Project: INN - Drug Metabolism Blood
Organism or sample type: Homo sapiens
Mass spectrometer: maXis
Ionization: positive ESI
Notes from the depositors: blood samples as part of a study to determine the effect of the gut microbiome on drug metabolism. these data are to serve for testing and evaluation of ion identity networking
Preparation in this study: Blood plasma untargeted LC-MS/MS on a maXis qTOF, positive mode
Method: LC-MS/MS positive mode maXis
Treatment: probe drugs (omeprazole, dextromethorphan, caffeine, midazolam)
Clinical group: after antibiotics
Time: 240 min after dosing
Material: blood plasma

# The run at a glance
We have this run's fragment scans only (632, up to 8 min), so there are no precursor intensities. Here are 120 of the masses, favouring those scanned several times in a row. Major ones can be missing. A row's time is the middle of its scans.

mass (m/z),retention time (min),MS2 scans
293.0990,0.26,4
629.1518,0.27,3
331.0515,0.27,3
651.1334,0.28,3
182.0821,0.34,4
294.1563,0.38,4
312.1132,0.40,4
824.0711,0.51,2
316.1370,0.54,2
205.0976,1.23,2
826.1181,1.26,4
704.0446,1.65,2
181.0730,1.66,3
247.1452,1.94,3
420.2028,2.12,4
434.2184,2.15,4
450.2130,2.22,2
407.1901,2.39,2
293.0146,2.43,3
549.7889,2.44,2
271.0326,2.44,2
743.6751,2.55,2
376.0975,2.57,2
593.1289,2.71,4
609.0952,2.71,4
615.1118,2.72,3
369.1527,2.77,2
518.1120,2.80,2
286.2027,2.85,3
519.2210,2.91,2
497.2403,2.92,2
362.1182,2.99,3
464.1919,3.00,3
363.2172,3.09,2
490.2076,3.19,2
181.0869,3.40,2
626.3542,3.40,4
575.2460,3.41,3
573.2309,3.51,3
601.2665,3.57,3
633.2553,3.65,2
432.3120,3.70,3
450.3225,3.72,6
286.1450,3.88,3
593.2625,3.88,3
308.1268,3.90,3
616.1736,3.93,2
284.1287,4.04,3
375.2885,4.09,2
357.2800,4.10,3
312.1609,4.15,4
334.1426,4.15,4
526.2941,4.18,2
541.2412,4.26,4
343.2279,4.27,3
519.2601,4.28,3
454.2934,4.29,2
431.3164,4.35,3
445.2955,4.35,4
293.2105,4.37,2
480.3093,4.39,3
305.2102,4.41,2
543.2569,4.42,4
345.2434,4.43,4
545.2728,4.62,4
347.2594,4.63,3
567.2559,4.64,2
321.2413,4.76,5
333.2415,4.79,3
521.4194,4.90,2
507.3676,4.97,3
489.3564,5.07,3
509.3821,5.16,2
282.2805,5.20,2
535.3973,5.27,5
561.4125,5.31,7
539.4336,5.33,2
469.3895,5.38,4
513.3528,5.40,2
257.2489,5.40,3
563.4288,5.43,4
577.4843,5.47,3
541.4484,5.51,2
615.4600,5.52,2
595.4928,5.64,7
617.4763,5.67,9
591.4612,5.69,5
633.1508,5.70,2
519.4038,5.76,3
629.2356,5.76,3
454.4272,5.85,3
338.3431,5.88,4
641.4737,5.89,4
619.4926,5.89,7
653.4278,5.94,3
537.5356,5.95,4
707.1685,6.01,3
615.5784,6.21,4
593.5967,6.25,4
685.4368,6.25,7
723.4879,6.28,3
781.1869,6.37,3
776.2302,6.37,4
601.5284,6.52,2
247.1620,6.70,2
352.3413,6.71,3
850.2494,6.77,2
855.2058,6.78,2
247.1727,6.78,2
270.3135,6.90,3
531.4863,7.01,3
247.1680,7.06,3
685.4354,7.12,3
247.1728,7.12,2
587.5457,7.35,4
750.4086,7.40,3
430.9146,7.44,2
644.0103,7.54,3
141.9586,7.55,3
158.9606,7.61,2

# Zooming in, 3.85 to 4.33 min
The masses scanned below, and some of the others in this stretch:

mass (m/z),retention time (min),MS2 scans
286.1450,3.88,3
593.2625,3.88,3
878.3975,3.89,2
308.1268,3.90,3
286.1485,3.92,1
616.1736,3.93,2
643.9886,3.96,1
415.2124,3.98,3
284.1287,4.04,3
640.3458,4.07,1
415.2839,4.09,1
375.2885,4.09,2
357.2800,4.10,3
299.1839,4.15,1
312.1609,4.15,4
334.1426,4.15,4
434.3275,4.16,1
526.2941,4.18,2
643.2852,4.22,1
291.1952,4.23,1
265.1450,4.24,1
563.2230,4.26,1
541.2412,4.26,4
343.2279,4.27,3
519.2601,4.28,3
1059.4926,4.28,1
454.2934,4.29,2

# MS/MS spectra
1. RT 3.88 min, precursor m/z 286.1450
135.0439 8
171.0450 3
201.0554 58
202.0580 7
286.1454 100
Neutral formula C17H19NO3 ([M+H]+); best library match Piperine, SMILES O=C(C=CC=Cc1ccc2c(c1)OCO2)N1CCCCC1.
Peak formulas, by exact mass:
  135.0439 = C8H7O2+
  171.0450 = C11H7O2+
  201.0554 = C12H9O3+ (*C(=O)C=CC=Cc1ccc2c(c1)OCO2)
  286.1454 = C17H20NO3+ (precursor)

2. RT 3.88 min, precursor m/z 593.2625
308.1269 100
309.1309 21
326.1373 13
Elutes with scan 1, and the two masses fit one molecule, C17H19NO3, as [M+H]+ there and [2M+Na]+ here. The ion is then C34H38N2NaO6+.

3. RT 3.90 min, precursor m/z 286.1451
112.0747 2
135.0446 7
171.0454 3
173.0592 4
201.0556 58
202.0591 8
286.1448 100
Level 2: Piperine | C17H19NO3 | [M+H]+ | O=C(C=CC=Cc1ccc2c(c1)OCO2)N1CCCCC1.
Peak formulas, by exact mass:
  112.0747 = C6H10NO+ (*C(=O)N1CCCCC1)
  135.0446 = C8H7O2+
  171.0454 = C11H7O2+
  173.0592 = C11H9O2+ (*C=CC=Cc1ccc2c(c1)OCO2)
  201.0556 = C12H9O3+ (*C(=O)C=CC=Cc1ccc2c(c1)OCO2)
  286.1448 = C17H20NO3+ (precursor)

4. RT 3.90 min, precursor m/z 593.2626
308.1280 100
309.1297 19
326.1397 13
Appears at about the same time as scan 1, and together they fit one molecule, C17H19NO3, as [M+H]+ there and [2M+Na]+ here. So this ion is probably C34H38N2NaO6+.

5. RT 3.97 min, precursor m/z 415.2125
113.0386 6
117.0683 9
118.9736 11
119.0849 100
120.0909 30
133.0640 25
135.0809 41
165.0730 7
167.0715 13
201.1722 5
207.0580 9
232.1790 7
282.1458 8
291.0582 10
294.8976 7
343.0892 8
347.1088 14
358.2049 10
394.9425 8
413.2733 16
Ion formula C24H31O6+; adduct and structure open. (p = 0.90).
Peak formulas, by exact mass:
  113.0386 = C9H5+
  117.0683 = C9H9+
  119.0849 = C9H11+
  133.0640 = C9H9O+
  135.0809 = C9H11O+
  167.0715 = C9H11O3+

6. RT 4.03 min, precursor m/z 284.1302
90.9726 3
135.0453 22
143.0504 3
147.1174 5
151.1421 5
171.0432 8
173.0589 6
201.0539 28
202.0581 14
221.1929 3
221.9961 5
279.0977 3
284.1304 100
Ion formula C17H18NO3+; adduct and structure open. (p = 1.00).
Peak formulas, by exact mass:
  135.0453 = C8H7O2+
  143.0504 = C10H7O+
  147.1174 = C11H15+
  171.0432 = C11H7O2+
  173.0589 = C11H9O2+
  201.0539 = C12H9O3+
  284.1304 = C17H18NO3+ (precursor)

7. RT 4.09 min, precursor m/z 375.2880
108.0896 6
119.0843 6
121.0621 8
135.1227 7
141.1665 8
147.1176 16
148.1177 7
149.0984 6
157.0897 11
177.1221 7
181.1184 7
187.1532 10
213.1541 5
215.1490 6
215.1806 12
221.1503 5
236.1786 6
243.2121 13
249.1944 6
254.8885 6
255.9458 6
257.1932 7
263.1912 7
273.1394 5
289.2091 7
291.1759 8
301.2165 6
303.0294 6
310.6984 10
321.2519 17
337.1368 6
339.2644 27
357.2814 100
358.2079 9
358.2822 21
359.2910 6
Ion formula C24H39O3+; adduct and structure open. (p = 0.91). Likely class: Steroids and steroid derivatives.
Peak formulas, by exact mass:
  119.0843 = C9H11+
  147.1176 = C11H15+
  215.1806 = C16H23+
  243.2121 = C18H27+
  301.2165 = C20H29O2+
  339.2644 = C24H35O+
  357.2814 = C24H37O2+

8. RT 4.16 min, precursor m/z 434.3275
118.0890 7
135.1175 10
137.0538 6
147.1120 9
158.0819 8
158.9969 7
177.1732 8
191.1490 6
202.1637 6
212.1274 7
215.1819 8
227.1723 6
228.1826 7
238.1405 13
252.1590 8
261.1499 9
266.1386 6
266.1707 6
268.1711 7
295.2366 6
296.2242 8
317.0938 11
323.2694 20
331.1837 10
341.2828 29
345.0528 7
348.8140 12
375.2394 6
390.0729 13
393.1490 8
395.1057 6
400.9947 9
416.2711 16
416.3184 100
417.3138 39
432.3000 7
[M+H]+ of C26H43NO4; probably Glycolithocholic acid, CC(CCC(=O)NCC(=O)O)C1CCC2C3CCC4CC(O)CCC4(C)C3CCC12C or a near isomer. Much of the strong signal is not assigned to this ion.

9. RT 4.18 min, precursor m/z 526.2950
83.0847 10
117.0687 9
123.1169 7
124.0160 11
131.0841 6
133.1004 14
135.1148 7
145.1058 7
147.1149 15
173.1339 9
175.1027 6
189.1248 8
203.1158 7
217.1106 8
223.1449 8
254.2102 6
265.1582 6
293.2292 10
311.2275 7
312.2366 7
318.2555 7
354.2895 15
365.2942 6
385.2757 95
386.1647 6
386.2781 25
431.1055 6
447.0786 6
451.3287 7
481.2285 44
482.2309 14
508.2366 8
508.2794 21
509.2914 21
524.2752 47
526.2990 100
Level 3: LPE 22:6 | C27H44NO7P | [M+H]+.
Peak formulas, by exact mass:
  83.0847 = C6H11+
  117.0687 = C9H9+
  123.1169 = C9H15+
  124.0160 = C2H7NO3P+
  131.0841 = C10H11+
  133.1004 = C10H13+
  173.1339 = C13H17+
  223.1449 = C10H24O3P+
  254.2102 = C15H28NO2+
  385.2757 = C25H37O3+
  508.2794 = C27H43NO6P+
  526.2990 = C27H45NO7P+ (precursor)

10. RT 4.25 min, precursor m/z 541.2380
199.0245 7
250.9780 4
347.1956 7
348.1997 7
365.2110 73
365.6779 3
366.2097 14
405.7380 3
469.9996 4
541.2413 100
Likely formula C28H38O9 ([M+Na]+, ion C28H38NaO9+). (p = 0.93).
Peak formulas, by exact mass:
  199.0245 = C8H7O6+
  347.1956 = C22H28NaO2+
  541.2413 = C28H38NaO9+ (precursor)

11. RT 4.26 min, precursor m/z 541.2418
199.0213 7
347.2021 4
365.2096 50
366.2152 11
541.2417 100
Likely formula C28H38O9 ([M+Na]+, ion C28H38NaO9+). (p = 0.96).
Peak formulas, by exact mass:
  199.0213 = C6H8NaO6+
  365.2096 = C22H30NaO3+
  541.2417 = C28H38NaO9+ (precursor)

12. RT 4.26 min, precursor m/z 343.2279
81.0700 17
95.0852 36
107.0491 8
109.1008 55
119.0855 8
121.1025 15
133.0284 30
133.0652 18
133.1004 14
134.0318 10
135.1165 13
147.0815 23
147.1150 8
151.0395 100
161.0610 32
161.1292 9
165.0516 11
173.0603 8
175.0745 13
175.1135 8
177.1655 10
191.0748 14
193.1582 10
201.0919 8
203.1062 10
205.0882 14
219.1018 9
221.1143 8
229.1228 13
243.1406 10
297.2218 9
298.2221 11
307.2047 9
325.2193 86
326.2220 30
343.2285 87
Ion formula C22H31O3+; adduct and structure open. (p = 1.00).
Peak formulas, by exact mass:
  81.0700 = C6H9+
  95.0852 = C7H11+
  107.0491 = C7H7O+
  109.1008 = C8H13+
  119.0855 = C9H11+
  121.1025 = C9H13+
  133.0284 = C8H5O2+
  133.0652 = C9H9O+
  133.1004 = C10H13+
  135.1165 = C10H15+
  147.0815 = C10H11O+
  147.1150 = C11H15+
  151.0395 = C8H7O3+
  161.0610 = C10H9O2+
  173.0603 = C11H9O2+
  175.0745 = C11H11O2+
  175.1135 = C12H15O+
  177.1655 = C13H21+
  193.1582 = C13H21O+
  201.0919 = C13H13O2+
  203.1062 = C13H15O2+
  205.0882 = C12H13O3+
  219.1018 = C13H15O3+
  229.1228 = C15H17O2+
  243.1406 = C16H19O2+
  297.2218 = C21H29O+
  307.2047 = C22H27O+
  325.2193 = C22H29O2+
  343.2285 = C22H31O3+ (precursor)

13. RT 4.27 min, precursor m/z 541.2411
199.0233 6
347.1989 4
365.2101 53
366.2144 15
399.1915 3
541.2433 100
Likely formula C28H38O9 ([M+Na]+, ion C28H38NaO9+). (p = 0.96)

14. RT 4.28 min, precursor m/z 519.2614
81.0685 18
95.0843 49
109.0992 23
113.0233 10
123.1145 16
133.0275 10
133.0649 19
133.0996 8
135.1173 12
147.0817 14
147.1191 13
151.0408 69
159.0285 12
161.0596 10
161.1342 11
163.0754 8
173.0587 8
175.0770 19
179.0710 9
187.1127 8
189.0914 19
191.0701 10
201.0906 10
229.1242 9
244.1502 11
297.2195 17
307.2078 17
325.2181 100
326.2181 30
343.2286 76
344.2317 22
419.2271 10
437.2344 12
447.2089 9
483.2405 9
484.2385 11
Appears at about the same time as scan 10, and together they fit one molecule, C28H38O9, as [M+Na]+ there and [M+H]+ here. So this ion is probably C28H39O9+.
Peak formulas, by exact mass:
  81.0685 = C6H9+
  95.0843 = C7H11+
  113.0233 = C5H5O3+
  133.0275 = C8H5O2+
  133.0649 = C9H9O+
  133.0996 = C10H13+
  135.1173 = C10H15+
  147.0817 = C10H11O+
  151.0408 = C8H7O3+
  159.0285 = C6H7O5+
  161.0596 = C10H9O2+
  161.1342 = C12H17+
  163.0754 = C10H11O2+
  173.0587 = C11H9O2+
  175.0770 = C11H11O2+
  179.0710 = C10H11O3+
  187.1127 = C13H15O+
  189.0914 = C12H13O2+
  191.0701 = C11H11O3+
  201.0906 = C13H13O2+
  229.1242 = C15H17O2+
  297.2195 = C21H29O+
  307.2078 = C22H27O+
  325.2181 = C22H29O2+
  343.2286 = C22H31O3+
  419.2271 = C20H35O9+
  437.2344 = C27H33O5+
  483.2405 = C28H35O7+

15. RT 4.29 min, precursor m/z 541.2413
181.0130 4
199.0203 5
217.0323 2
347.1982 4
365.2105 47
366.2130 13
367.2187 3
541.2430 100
Likely formula C28H38O9 ([M+Na]+, ion C28H38NaO9+). (p = 0.94).
Peak formulas, by exact mass:
  181.0130 = C8H5O5+
  199.0203 = C6H8NaO6+
  541.2430 = C28H38NaO9+ (precursor)

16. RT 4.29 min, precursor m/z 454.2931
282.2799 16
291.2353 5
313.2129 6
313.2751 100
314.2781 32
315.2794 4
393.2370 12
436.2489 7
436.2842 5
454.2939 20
Level 3: LPE 16:0 | C21H44NO7P | [M+H]+.
Peak formulas, by exact mass:
  282.2799 = C18H36NO+
  291.2353 = C19H31O2+
  313.2129 = C14H34O5P+
  313.2751 = C19H37O3+
  393.2370 = C19H38O6P+
  436.2842 = C21H43NO6P+
  454.2939 = C21H45NO7P+ (precursor)

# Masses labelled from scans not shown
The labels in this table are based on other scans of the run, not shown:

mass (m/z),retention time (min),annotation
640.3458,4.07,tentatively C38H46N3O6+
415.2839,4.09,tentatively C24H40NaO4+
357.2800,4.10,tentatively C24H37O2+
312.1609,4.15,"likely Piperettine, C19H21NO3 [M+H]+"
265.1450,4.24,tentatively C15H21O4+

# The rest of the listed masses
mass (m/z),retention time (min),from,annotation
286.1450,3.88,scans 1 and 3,"putatively Piperine, C17H19NO3 [M+H]+"
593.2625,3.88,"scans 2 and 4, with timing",probably [2M+Na]+ of the molecule that gives 286.1450 (putatively Piperine)
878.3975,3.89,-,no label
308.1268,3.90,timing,probably [M+Na]+ of the molecule that gives 286.1450 (putatively Piperine)
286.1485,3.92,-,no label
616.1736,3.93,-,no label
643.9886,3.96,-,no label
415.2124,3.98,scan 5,C24H31O6+
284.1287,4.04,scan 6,C17H18NO3+
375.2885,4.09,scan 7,C24H39O3+
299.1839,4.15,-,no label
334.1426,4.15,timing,probably [M+Na]+ of the molecule that gives 312.1609 (likely Piperettine)
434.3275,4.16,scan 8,"likely Glycolithocholic acid or an isomer, C26H43NO4 [M+H]+ (the spectrum may be mixed)"
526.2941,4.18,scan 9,"LPE 22:6, C27H44NO7P [M+H]+"
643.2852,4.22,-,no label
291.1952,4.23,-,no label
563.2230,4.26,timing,probably [M+2Na-H]+ of the molecule that gives 519.2601 (C28H38O9)
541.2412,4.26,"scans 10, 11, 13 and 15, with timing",probably [M+Na]+ of the molecule that gives 519.2601 (C28H38O9)
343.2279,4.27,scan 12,C22H31O3+
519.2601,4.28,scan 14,probably C28H38O9 [M+H]+
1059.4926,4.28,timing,probably [2M+Na]+ of the molecule that gives 519.2601 (C28H38O9)
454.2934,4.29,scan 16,"LPE 16:0, C21H44NO7P [M+H]+"

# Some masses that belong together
- At 3.88 min, 3 masses probably come from one molecule, putatively Piperine (C17H19NO3): 286.1450 [M+H]+, 308.1268 [M+Na]+ and 593.2625 [2M+Na]+.
- At 4.15 min, 2 masses probably come from one molecule, likely Piperettine (C19H21NO3): 312.1609 [M+H]+ and 334.1426 [M+Na]+.
- At 4.28 min, 4 masses probably come from one molecule, C28H38O9: 519.2601 [M+H]+, 541.2412 [M+Na]+, 563.2230 [M+2Na-H]+ and 1059.4926 [2M+Na]+.